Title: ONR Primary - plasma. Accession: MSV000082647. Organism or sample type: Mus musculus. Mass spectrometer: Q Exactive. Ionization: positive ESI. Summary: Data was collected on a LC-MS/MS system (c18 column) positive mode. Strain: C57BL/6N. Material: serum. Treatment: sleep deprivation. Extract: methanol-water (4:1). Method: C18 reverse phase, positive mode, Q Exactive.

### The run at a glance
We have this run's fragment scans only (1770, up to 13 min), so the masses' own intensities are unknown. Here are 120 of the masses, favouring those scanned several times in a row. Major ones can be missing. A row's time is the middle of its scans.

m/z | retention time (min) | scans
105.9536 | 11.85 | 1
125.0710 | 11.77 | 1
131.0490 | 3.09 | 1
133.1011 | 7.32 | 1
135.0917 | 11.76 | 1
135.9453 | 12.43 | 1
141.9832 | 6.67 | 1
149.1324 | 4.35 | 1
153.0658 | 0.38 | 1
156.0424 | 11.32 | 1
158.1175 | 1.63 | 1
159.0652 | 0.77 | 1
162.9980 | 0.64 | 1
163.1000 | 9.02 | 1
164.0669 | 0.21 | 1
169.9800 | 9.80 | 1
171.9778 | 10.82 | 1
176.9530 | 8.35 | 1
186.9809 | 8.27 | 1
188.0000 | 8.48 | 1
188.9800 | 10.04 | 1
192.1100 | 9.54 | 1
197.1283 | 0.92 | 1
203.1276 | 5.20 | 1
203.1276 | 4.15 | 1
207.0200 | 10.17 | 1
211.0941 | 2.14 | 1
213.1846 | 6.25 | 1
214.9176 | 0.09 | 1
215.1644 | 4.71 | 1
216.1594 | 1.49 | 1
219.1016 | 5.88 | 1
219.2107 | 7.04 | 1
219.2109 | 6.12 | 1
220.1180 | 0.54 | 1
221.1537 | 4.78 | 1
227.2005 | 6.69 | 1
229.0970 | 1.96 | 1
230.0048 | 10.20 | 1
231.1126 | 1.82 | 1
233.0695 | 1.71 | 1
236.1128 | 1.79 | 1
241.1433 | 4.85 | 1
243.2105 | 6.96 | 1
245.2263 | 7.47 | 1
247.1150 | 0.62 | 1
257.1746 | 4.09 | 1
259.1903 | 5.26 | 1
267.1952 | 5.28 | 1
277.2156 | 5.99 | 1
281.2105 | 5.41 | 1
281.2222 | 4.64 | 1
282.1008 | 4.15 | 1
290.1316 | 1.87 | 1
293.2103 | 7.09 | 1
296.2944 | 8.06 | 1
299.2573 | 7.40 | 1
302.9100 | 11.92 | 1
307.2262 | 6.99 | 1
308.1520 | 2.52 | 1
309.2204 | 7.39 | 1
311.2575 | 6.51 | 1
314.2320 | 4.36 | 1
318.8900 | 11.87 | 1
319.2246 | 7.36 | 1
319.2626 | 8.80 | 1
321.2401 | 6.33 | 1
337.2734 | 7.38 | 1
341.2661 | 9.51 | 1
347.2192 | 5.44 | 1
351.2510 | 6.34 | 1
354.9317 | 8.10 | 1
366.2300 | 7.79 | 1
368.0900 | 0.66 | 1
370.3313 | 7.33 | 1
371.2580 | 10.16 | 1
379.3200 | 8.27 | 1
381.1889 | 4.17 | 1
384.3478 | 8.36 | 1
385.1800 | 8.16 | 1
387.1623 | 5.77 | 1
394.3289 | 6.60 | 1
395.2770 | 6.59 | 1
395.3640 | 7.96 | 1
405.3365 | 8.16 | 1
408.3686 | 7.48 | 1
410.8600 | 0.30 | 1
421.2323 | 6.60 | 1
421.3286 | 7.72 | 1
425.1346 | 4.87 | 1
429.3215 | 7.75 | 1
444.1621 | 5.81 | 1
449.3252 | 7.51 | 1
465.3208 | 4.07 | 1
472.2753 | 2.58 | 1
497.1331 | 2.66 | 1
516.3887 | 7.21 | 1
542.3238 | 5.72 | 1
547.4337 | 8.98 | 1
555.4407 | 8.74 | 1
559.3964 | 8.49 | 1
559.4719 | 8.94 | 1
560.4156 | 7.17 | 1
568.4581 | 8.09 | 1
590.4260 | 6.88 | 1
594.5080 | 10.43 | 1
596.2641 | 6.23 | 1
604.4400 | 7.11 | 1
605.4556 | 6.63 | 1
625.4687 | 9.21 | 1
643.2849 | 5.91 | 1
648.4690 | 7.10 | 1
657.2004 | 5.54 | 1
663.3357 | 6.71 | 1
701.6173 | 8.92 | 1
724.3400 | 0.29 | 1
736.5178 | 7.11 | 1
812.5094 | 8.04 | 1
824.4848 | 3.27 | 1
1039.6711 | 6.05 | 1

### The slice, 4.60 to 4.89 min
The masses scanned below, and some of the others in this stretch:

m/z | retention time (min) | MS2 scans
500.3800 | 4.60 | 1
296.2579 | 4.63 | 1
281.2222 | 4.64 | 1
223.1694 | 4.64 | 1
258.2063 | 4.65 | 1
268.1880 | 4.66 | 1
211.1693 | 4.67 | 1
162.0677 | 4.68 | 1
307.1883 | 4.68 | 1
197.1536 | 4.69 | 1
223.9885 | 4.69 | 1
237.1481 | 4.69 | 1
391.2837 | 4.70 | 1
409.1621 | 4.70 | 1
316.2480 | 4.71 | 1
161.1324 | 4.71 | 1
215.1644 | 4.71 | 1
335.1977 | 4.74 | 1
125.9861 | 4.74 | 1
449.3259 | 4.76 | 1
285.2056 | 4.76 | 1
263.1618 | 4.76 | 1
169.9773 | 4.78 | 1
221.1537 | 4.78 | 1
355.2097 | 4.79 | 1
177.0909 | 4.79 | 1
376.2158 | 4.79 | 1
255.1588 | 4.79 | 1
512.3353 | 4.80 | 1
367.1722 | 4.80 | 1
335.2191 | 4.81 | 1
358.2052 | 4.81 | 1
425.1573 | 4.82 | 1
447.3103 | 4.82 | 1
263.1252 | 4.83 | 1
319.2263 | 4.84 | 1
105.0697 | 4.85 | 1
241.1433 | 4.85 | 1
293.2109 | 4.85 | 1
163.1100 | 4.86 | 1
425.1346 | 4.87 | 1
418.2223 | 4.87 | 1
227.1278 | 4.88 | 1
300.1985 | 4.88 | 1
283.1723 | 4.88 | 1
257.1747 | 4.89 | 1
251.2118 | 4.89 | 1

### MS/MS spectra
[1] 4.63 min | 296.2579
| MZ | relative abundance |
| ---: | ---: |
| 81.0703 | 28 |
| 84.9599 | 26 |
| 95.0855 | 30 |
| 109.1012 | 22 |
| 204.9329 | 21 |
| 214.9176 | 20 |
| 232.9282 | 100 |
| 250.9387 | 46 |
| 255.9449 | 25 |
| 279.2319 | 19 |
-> Ion formula probably C18H34NO2+. A better scan would help confirm this. Much of the strong signal is not assigned to this ion.

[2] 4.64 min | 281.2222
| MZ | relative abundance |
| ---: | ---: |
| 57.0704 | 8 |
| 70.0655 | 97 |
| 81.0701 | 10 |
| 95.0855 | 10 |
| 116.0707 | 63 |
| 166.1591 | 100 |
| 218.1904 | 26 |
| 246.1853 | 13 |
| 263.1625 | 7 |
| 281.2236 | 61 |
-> Ion formula probably C16H29N2O2+. Likely class: Carboxylic acids and derivatives.
Assigned peaks:
- 57.0704 = C4H9+
- 70.0655 = C4H8N+
- 81.0701 = C6H9+
- 95.0855 = C7H11+ (loss of C9H18N2O2)
- 116.0707 = C5H10NO2+ (loss of C11H19N)
- 166.1591 = C11H20N+ (loss of C5H9NO2)
- 218.1904 = C15H24N+ (loss of CH5NO2)
- 246.1853 = C16H24NO+ (loss of H2O + NH3)
- 281.2236 = C16H29N2O2+ precursor

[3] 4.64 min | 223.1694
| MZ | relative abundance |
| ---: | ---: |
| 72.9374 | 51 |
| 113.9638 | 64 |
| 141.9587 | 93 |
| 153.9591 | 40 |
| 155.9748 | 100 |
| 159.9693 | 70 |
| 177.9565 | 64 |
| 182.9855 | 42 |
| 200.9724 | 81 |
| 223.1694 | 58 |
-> Ion formula probably C14H23O2+. Much of the strong signal is not assigned to this ion.

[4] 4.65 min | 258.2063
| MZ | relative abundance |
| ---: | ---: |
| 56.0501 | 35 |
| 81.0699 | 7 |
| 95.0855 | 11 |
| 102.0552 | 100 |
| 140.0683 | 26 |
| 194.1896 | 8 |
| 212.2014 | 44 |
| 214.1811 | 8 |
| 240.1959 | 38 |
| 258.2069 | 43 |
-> C14H28NO3+; most likely C14H27NO3 as [M+H]+. No structure assigned. Likely class: Carboxylic acids and derivatives.
Assigned peaks:
- 56.0501 = C3H6N+
- 81.0699 = C6H9+ (loss of C8H19NO3)
- 95.0855 = C7H11+ (loss of C7H17NO3)
- 102.0552 = C4H8NO2+ (loss of C10H20O)
- 194.1896 = C13H24N+ (loss of CH2O2 + H2O)
- 212.2014 = C13H26NO+ (loss of CH2O2)
- 214.1811 = C12H24NO2+ (loss of C2H4O)
- 240.1959 = C14H26NO2+ (loss of H2O)
- 258.2069 = C14H28NO3+ precursor

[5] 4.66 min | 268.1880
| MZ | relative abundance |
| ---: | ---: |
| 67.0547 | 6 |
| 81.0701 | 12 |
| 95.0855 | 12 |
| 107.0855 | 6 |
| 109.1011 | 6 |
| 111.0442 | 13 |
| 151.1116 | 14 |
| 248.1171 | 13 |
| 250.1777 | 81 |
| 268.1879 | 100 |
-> Neutral losses: H2O to 250.1777. Fragments with one fitting formula: 67.0547 C5H7+. Candidate ion formulas, none certain: C13H27NNaO3+, score 0.38.

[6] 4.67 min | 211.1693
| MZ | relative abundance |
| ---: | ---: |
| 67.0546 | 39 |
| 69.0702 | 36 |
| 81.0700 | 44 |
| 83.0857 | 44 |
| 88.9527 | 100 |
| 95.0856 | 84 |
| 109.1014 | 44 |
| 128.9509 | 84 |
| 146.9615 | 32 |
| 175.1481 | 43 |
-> The ion is C13H23O2+.
Assigned peaks:
- 67.0546 = C5H7+ (loss of C8H16O2)
- 69.0702 = C5H9+ (loss of C8H14O2)
- 81.0700 = C6H9+ (loss of C7H14O2)
- 83.0857 = C6H11+ (loss of C7H12O2)
- 95.0856 = C7H11+ (loss of C6H12O2)
- 109.1014 = C8H13+ (loss of C5H10O2)
- 175.1481 = C13H19+ (loss of 2 H2O)

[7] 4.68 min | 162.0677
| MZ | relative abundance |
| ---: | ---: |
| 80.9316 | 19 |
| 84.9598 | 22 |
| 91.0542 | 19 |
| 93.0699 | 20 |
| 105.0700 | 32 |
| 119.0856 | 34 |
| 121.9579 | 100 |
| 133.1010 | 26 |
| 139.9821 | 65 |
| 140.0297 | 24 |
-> Fragments with one fitting formula: 105.0700 C8H9+, 93.0699 C7H9+, 91.0542 C7H7+. Possible markers: 91.0542 (benzyl or tropylium).

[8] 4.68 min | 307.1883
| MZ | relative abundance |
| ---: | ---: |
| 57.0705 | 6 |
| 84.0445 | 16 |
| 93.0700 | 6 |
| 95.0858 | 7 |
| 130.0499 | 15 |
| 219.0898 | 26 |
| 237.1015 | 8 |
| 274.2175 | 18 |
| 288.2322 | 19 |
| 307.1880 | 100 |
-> The ion is C16H28NaO4+. Another ion of the same compound would help confirm this.

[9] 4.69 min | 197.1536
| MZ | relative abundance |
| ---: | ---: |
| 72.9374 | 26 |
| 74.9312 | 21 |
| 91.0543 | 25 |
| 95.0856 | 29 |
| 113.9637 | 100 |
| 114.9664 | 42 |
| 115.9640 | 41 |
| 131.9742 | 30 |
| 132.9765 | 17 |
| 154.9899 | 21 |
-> Ion formula probably C12H21O2+. Much of the strong signal is not assigned to this ion.

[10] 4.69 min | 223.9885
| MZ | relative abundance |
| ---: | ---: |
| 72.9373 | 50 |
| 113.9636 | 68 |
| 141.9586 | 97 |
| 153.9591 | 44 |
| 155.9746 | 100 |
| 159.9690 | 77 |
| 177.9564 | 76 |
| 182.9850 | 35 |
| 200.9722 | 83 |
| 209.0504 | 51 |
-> Reads as inorganic or metal-containing ion.

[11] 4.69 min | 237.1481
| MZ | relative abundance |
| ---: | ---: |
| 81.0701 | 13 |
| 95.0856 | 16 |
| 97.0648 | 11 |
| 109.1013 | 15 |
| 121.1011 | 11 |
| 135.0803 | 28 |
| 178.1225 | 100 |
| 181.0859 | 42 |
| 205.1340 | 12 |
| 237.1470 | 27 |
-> The ion is C14H21O3+.
Assigned peaks:
- 81.0701 = C6H9+ (loss of C8H12O3)
- 95.0856 = C7H11+ (loss of C7H10O3)
- 97.0648 = C6H9O+ (loss of C8H12O2)
- 109.1013 = C8H13+ (loss of C6H8O3)
- 121.1011 = C9H13+ (loss of C5H8O3)
- 135.0803 = C9H11O+ (loss of C5H10O2)
- 181.0859 = C10H13O3+ (loss of C4H8)
- 237.1470 = C14H21O3+ precursor

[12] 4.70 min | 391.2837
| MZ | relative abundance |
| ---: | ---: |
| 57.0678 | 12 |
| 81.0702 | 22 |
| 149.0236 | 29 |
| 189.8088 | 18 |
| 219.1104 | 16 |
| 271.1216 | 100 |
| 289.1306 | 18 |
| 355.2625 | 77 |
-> C24H39O4+; most likely C24H38O4 as [M+H]+. No structure assigned. Much of the strong signal is not assigned to this ion.

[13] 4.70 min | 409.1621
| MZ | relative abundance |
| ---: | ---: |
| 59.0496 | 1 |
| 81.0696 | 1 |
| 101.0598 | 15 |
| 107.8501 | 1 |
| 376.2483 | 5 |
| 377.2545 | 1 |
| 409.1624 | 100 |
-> Fragments with one fitting formula: 101.0598 C5H9O2+, 81.0696 C6H9+, 59.0496 C3H7O+.

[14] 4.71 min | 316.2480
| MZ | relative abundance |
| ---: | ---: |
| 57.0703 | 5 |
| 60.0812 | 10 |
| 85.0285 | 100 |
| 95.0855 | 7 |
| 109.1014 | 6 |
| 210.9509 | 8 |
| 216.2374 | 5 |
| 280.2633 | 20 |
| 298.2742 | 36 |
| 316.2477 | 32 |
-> The ion is C17H34NO4+. A better scan would help confirm this.
Assigned peaks:
- 57.0703 = C4H9+
- 60.0812 = C3H10N+
- 85.0285 = C4H5O2+
- 95.0855 = C7H11+
- 109.1014 = C8H13+
- 316.2477 = C17H34NO4+ precursor

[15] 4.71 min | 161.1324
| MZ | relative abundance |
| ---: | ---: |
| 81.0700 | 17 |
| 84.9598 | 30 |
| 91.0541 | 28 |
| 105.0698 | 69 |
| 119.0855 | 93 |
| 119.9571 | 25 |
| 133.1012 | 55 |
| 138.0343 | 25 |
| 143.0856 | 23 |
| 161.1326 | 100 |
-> The ion is C12H17+. A better scan would help confirm this.
Assigned peaks:
- 81.0700 = C6H9+ (loss of C6H8)
- 91.0541 = C7H7+ (loss of C5H10)
- 105.0698 = C8H9+ (loss of C4H8)
- 119.0855 = C9H11+ (loss of C3H6)
- 133.1012 = C10H13+ (loss of C2H4)
- 161.1326 = C12H17+ precursor

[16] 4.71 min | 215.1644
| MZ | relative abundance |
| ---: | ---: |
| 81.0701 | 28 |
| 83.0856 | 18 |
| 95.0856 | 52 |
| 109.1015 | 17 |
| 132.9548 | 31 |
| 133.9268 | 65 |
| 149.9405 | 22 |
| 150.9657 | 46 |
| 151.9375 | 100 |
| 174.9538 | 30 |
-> C12H23O3+; most likely C12H22O3 as [M+H]+. No structure assigned. Much of the strong signal is not assigned to this ion.

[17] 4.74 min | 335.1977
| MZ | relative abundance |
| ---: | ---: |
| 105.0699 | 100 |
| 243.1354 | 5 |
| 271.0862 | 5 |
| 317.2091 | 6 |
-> C19H23N6+; most likely C19H22N6 as [M+H]+. No structure assigned.
Ranked candidates for C19H22N6 [M+H]+:
- 2-N,4-N-bis(2-phenylethyl)-1,3,5-triazine-2,4,6-triamine, Nc1nc(NCCc2ccccc2)nc(NCCc2ccccc2)n1, p=5%
- Cc1ccccc1CNc1nc(N)nc(NCc2ccccc2C)n1 (in silico), p=5%
- Cc1ccc(CNc2nc(N)nc(NCc3ccc(C)cc3)n2)cc1 (in silico), p=3%
- other, p=87%
Assigned peaks:
- 105.0699 = C8H9+
- 243.1354 = C12H15N6+ (loss of C7H8)

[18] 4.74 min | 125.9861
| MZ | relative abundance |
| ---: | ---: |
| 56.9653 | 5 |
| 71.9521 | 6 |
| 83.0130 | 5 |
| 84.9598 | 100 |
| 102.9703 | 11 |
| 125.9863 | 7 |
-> Reads as calcium adduct ion (CaC3H4NO2+).

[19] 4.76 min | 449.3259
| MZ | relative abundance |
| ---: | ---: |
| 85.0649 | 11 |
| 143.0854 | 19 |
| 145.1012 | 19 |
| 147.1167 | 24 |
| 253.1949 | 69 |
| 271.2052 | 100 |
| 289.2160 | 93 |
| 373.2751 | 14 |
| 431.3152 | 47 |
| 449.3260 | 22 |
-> The ion is C27H45O5+. Likely class: Steroids and steroid derivatives.
Assigned peaks:
- 85.0649 = C5H9O+
- 143.0854 = C11H11+
- 145.1012 = C11H13+
- 147.1167 = C11H15+
- 271.2052 = C19H27O+ (loss of C8H18O4)
- 289.2160 = C19H29O2+ (loss of C8H16O3)
- 373.2751 = C24H37O3+ (loss of C3H8O2)
- 431.3152 = C27H43O4+ (loss of H2O)
- 449.3260 = C27H45O5+ precursor

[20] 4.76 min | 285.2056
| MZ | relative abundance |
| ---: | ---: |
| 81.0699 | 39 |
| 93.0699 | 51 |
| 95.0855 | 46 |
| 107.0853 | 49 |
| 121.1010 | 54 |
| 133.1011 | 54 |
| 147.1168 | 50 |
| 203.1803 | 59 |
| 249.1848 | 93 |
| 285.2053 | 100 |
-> The ion is C16H29O4+.
Assigned peaks:
- 81.0699 = C6H9+
- 93.0699 = C7H9+ (loss of C9H20O4)
- 95.0855 = C7H11+ (loss of C9H18O4)
- 107.0853 = C8H11+ (loss of C8H18O4)
- 121.1010 = C9H13+ (loss of C7H16O4)
- 133.1011 = C10H13+
- 147.1168 = C11H15+
- 203.1803 = C15H23+
- 249.1848 = C16H25O2+ (loss of 2 H2O)
- 285.2053 = C16H29O4+ precursor

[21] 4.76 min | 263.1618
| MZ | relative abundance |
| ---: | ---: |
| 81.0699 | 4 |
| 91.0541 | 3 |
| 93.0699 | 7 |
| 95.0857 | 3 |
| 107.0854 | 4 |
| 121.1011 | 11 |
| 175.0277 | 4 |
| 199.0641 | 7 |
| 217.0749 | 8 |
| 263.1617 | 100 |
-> Ion formula probably C14H24NaO3+.
Assigned peaks:
- 81.0699 = C6H9+ (loss of C8H15NaO3)
- 91.0541 = C7H7+
- 93.0699 = C7H9+ (loss of C7H15NaO3)
- 95.0857 = C7H11+ (loss of C7H13NaO3)
- 107.0854 = C8H11+ (loss of C6H13NaO3)
- 121.1011 = C9H13+ (loss of C5H11NaO3)
- 263.1617 = C14H24NaO3+ precursor

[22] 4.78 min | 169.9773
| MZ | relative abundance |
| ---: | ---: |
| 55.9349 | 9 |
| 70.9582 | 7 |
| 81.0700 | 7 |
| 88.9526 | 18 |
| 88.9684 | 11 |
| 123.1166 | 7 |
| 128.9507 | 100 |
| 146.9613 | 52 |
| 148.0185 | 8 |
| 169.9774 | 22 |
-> Reads as inorganic or metal-containing ion.

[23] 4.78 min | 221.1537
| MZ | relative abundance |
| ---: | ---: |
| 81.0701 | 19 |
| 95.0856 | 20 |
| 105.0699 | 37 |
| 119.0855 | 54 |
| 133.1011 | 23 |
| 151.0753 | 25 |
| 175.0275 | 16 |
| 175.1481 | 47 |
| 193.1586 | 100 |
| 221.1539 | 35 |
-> The ion is C14H21O2+.
Assigned peaks:
- 81.0701 = C6H9+ (loss of C8H12O2)
- 95.0856 = C7H11+ (loss of C7H10O2)
- 105.0699 = C8H9+ (loss of C6H12O2)
- 119.0855 = C9H11+ (loss of C5H10O2)
- 133.1011 = C10H13+ (loss of C4H8O2)
- 151.0753 = C9H11O2+ (loss of C5H10)
- 175.1481 = C13H19+ (loss of CH2O2)
- 193.1586 = C13H21O+ (loss of CO)
- 221.1539 = C14H21O2+ precursor

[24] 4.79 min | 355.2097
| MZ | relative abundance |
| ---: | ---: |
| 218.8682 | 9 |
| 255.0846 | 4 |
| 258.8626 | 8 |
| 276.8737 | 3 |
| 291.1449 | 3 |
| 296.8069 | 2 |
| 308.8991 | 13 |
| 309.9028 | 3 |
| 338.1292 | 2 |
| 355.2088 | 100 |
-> No annotation.

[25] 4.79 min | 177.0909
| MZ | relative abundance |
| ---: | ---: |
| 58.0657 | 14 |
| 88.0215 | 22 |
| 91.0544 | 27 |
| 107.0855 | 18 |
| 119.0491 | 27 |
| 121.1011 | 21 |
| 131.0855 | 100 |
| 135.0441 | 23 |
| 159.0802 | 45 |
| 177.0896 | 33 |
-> The ion is C11H13O2+.
Assigned peaks:
- 91.0544 = C7H7+ (loss of C4H6O2)
- 107.0855 = C8H11+ (loss of C3H2O2)
- 119.0491 = C8H7O+ (loss of C3H6O)
- 121.1011 = C9H13+ (loss of C2O2)
- 131.0855 = C10H11+ (loss of CH2O2)
- 135.0441 = C8H7O2+ (loss of C3H6)
- 159.0802 = C11H11O+ (loss of H2O)
- 177.0896 = C11H13O2+ precursor

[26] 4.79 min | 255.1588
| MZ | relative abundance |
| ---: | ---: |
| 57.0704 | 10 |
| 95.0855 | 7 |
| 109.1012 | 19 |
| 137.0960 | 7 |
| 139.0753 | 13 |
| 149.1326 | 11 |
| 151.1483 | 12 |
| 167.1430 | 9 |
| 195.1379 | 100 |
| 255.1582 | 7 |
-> The ion is C14H23O4+.
Assigned peaks:
- 57.0704 = C4H9+ (loss of C10H14O4)
- 95.0855 = C7H11+ (loss of C7H12O4)
- 109.1012 = C8H13+ (loss of C6H10O4)
- 137.0960 = C9H13O+ (loss of C5H10O3)
- 139.0753 = C8H11O2+ (loss of C6H12O2)
- 149.1326 = C11H17+ (loss of C3H6O4)
- 151.1483 = C11H19+ (loss of C3H4O4)
- 167.1430 = C11H19O+ (loss of C3H4O3)
- 195.1379 = C12H19O2+ (loss of C2H4O2)
- 255.1582 = C14H23O4+ precursor

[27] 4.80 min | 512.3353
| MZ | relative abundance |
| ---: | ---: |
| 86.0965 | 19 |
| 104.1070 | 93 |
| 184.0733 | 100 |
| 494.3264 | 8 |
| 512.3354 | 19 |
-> Tentatively the lipid LPC 16:0;O (C24H50NO8P, [M+H]+).
Assigned peaks:
- 86.0965 = C5H12N+
- 104.1070 = C5H14NO+
- 184.0733 = C5H15NO4P+
- 512.3354 = C24H51NO8P+ precursor

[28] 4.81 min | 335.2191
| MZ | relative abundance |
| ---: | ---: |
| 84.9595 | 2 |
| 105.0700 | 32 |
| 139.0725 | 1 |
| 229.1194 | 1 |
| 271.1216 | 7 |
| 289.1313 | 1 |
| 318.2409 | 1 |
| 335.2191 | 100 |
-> C18H32NaO4+; most likely C18H32O4 as [M+Na]+. No structure assigned.
Assigned peaks:
- 105.0700 = C8H9+
- 139.0725 = C6H12NaO2+ (loss of C12H20O2)
- 335.2191 = C18H32NaO4+ precursor

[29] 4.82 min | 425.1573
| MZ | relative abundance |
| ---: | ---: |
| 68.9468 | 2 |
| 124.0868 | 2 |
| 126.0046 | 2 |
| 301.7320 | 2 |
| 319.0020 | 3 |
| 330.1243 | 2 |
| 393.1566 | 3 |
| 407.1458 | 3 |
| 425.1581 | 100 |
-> Ion formula probably C22H26NaO7+. Another ion of the same compound would help confirm this.

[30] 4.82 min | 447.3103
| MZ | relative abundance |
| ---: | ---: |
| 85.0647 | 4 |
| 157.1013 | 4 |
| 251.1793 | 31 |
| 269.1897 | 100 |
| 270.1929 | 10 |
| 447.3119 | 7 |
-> C27H43O5+; most likely C27H42O5 as [M+H]+. No structure assigned. Likely class: Steroids and steroid derivatives.
Assigned peaks:
- 85.0647 = C5H9O+
- 157.1013 = C12H13+
- 269.1897 = C19H25O+ (loss of C8H18O4)
- 447.3119 = C27H43O5+ precursor

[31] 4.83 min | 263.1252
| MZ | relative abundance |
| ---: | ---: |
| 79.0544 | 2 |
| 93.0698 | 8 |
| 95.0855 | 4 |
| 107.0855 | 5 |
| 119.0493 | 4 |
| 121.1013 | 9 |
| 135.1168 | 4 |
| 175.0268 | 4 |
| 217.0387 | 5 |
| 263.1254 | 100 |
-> The ion is C13H20NaO4+. Another ion of the same compound would help confirm this.
Assigned peaks:
- 79.0544 = C6H7+ (loss of C7H13NaO4)
- 93.0698 = C7H9+ (loss of C6H11NaO4)
- 95.0855 = C7H11+ (loss of C6H9NaO4)
- 107.0855 = C8H11+ (loss of C5H9NaO4)
- 119.0493 = C8H7O+
- 121.1013 = C9H13+ (loss of C4H7NaO4)
- 135.1168 = C10H15+ (loss of C3H5NaO4)
- 263.1254 = C13H20NaO4+ precursor

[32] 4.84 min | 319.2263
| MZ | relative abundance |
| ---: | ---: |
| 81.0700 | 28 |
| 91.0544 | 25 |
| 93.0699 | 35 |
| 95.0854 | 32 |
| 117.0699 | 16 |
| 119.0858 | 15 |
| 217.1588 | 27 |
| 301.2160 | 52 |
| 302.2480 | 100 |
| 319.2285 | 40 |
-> The ion is C20H31O3+.
Assigned peaks:
- 81.0700 = C6H9+
- 91.0544 = C7H7+
- 93.0699 = C7H9+
- 95.0854 = C7H11+
- 117.0699 = C9H9+
- 119.0858 = C9H11+
- 217.1588 = C15H21O+ (loss of C5H10O2)
- 301.2160 = C20H29O2+ (loss of H2O)
- 319.2285 = C20H31O3+ precursor

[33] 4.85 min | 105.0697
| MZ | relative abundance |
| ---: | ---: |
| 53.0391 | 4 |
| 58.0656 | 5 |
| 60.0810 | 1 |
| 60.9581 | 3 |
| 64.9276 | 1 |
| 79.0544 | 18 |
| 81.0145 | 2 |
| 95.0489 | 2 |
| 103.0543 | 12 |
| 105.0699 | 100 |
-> The ion is C8H9+.

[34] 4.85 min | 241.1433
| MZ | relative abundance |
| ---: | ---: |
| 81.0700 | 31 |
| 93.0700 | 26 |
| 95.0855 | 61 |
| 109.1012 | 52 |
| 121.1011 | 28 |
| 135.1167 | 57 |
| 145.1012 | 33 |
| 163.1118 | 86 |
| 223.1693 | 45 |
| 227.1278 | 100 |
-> C13H21O4+; most likely C13H20O4 as [M+H]+. No structure assigned.
Assigned peaks:
- 81.0700 = C6H9+ (loss of C7H12O4)
- 93.0700 = C7H9+ (loss of C6H12O4)
- 95.0855 = C7H11+ (loss of C6H10O4)
- 109.1012 = C8H13+ (loss of C5H8O4)
- 121.1011 = C9H13+ (loss of C4H8O4)
- 135.1167 = C10H15+ (loss of C3H6O4)
- 145.1012 = C11H13+
- 163.1118 = C11H15O+ (loss of C2H6O3)
- 227.1278 = C12H19O4+ (loss of CH2)

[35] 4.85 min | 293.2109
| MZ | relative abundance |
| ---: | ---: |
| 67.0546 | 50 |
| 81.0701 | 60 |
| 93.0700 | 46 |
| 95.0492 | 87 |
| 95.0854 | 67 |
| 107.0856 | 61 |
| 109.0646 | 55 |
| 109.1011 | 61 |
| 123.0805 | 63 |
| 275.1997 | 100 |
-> The ion is C18H29O3+.
Assigned peaks:
- 67.0546 = C5H7+
- 81.0701 = C6H9+
- 93.0700 = C7H9+
- 95.0492 = C6H7O+ (loss of C12H22O2)
- 95.0854 = C7H11+ (loss of C11H18O3)
- 107.0856 = C8H11+ (loss of C10H18O3)
- 109.0646 = C7H9O+ (loss of C11H20O2)
- 109.1011 = C8H13+ (loss of C10H16O3)
- 123.0805 = C8H11O+ (loss of C10H18O2)
- 275.1997 = C18H27O2+ (loss of H2O)

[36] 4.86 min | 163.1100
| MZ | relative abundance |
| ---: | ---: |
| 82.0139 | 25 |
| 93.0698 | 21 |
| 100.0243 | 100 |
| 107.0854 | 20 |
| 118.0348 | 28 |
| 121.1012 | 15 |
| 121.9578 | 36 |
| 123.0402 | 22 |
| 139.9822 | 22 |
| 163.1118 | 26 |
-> Fragments with one fitting formula: 121.1012 C9H13+, 107.0854 C8H11+, 93.0698 C7H9+.

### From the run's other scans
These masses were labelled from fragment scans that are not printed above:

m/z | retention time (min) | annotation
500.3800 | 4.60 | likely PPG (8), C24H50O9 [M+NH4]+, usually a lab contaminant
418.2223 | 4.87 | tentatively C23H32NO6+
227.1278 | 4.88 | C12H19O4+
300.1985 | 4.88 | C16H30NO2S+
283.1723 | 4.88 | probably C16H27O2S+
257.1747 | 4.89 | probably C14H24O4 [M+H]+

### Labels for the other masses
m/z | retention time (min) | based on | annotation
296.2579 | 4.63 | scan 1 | tentatively C18H34NO2+ (the spectrum may be mixed)
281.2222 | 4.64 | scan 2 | tentatively C16H29N2O2+
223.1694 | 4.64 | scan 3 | tentatively C14H23O2+ (the spectrum may be mixed)
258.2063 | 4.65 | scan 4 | probably C14H27NO3 [M+H]+
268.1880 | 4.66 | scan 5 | unknown
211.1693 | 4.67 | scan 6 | C13H23O2+
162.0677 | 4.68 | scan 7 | unknown
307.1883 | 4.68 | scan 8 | probably C16H28NaO4+
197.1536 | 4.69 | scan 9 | tentatively C12H21O2+ (the spectrum may be mixed)
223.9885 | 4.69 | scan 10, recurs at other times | probably an inorganic or metal-containing ion (perhaps background, or a peak's tail)
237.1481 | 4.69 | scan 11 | C14H21O3+
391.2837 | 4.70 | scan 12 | probably C24H38O4 [M+H]+ (the spectrum may be mixed)
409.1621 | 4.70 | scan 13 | unknown
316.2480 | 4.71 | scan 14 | probably C17H34NO4+
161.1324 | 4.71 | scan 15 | probably C12H17+
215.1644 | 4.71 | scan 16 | probably C12H22O3 [M+H]+ (the spectrum may be mixed)
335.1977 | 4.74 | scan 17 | probably C19H22N6 [M+H]+
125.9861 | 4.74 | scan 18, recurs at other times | probably a calcium adduct ion (perhaps background, or a peak's tail)
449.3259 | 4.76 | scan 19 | C27H45O5+
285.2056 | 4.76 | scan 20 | C16H29O4+
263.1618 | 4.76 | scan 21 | tentatively C14H24NaO3+
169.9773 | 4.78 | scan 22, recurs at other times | probably an inorganic or metal-containing ion (perhaps background, or a peak's tail)
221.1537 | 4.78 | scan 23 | C14H21O2+
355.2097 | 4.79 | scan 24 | unknown
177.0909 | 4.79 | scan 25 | C11H13O2+
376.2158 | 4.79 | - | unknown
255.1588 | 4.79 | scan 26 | C14H23O4+
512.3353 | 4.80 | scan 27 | tentatively LPC 16:0;O, C24H50NO8P [M+H]+
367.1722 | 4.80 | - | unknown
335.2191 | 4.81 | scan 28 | probably C18H32O4 [M+Na]+
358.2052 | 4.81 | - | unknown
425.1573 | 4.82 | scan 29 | tentatively C22H26NaO7+
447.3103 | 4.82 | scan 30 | probably C27H42O5 [M+H]+
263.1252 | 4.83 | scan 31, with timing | probably [M+Na]+ of the molecule that gives 241.1433 (C13H20O4)
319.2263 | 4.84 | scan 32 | C20H31O3+
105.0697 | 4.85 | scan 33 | probably C8H9+
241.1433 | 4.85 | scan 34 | probably C13H20O4 [M+H]+
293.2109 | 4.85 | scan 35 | C18H29O3+
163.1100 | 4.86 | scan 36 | unknown
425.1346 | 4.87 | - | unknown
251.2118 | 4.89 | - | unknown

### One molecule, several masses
- At 4.85 min, 2 masses probably come from one molecule, C13H20O4: 241.1433 [M+H]+ and 263.1252 [M+Na]+.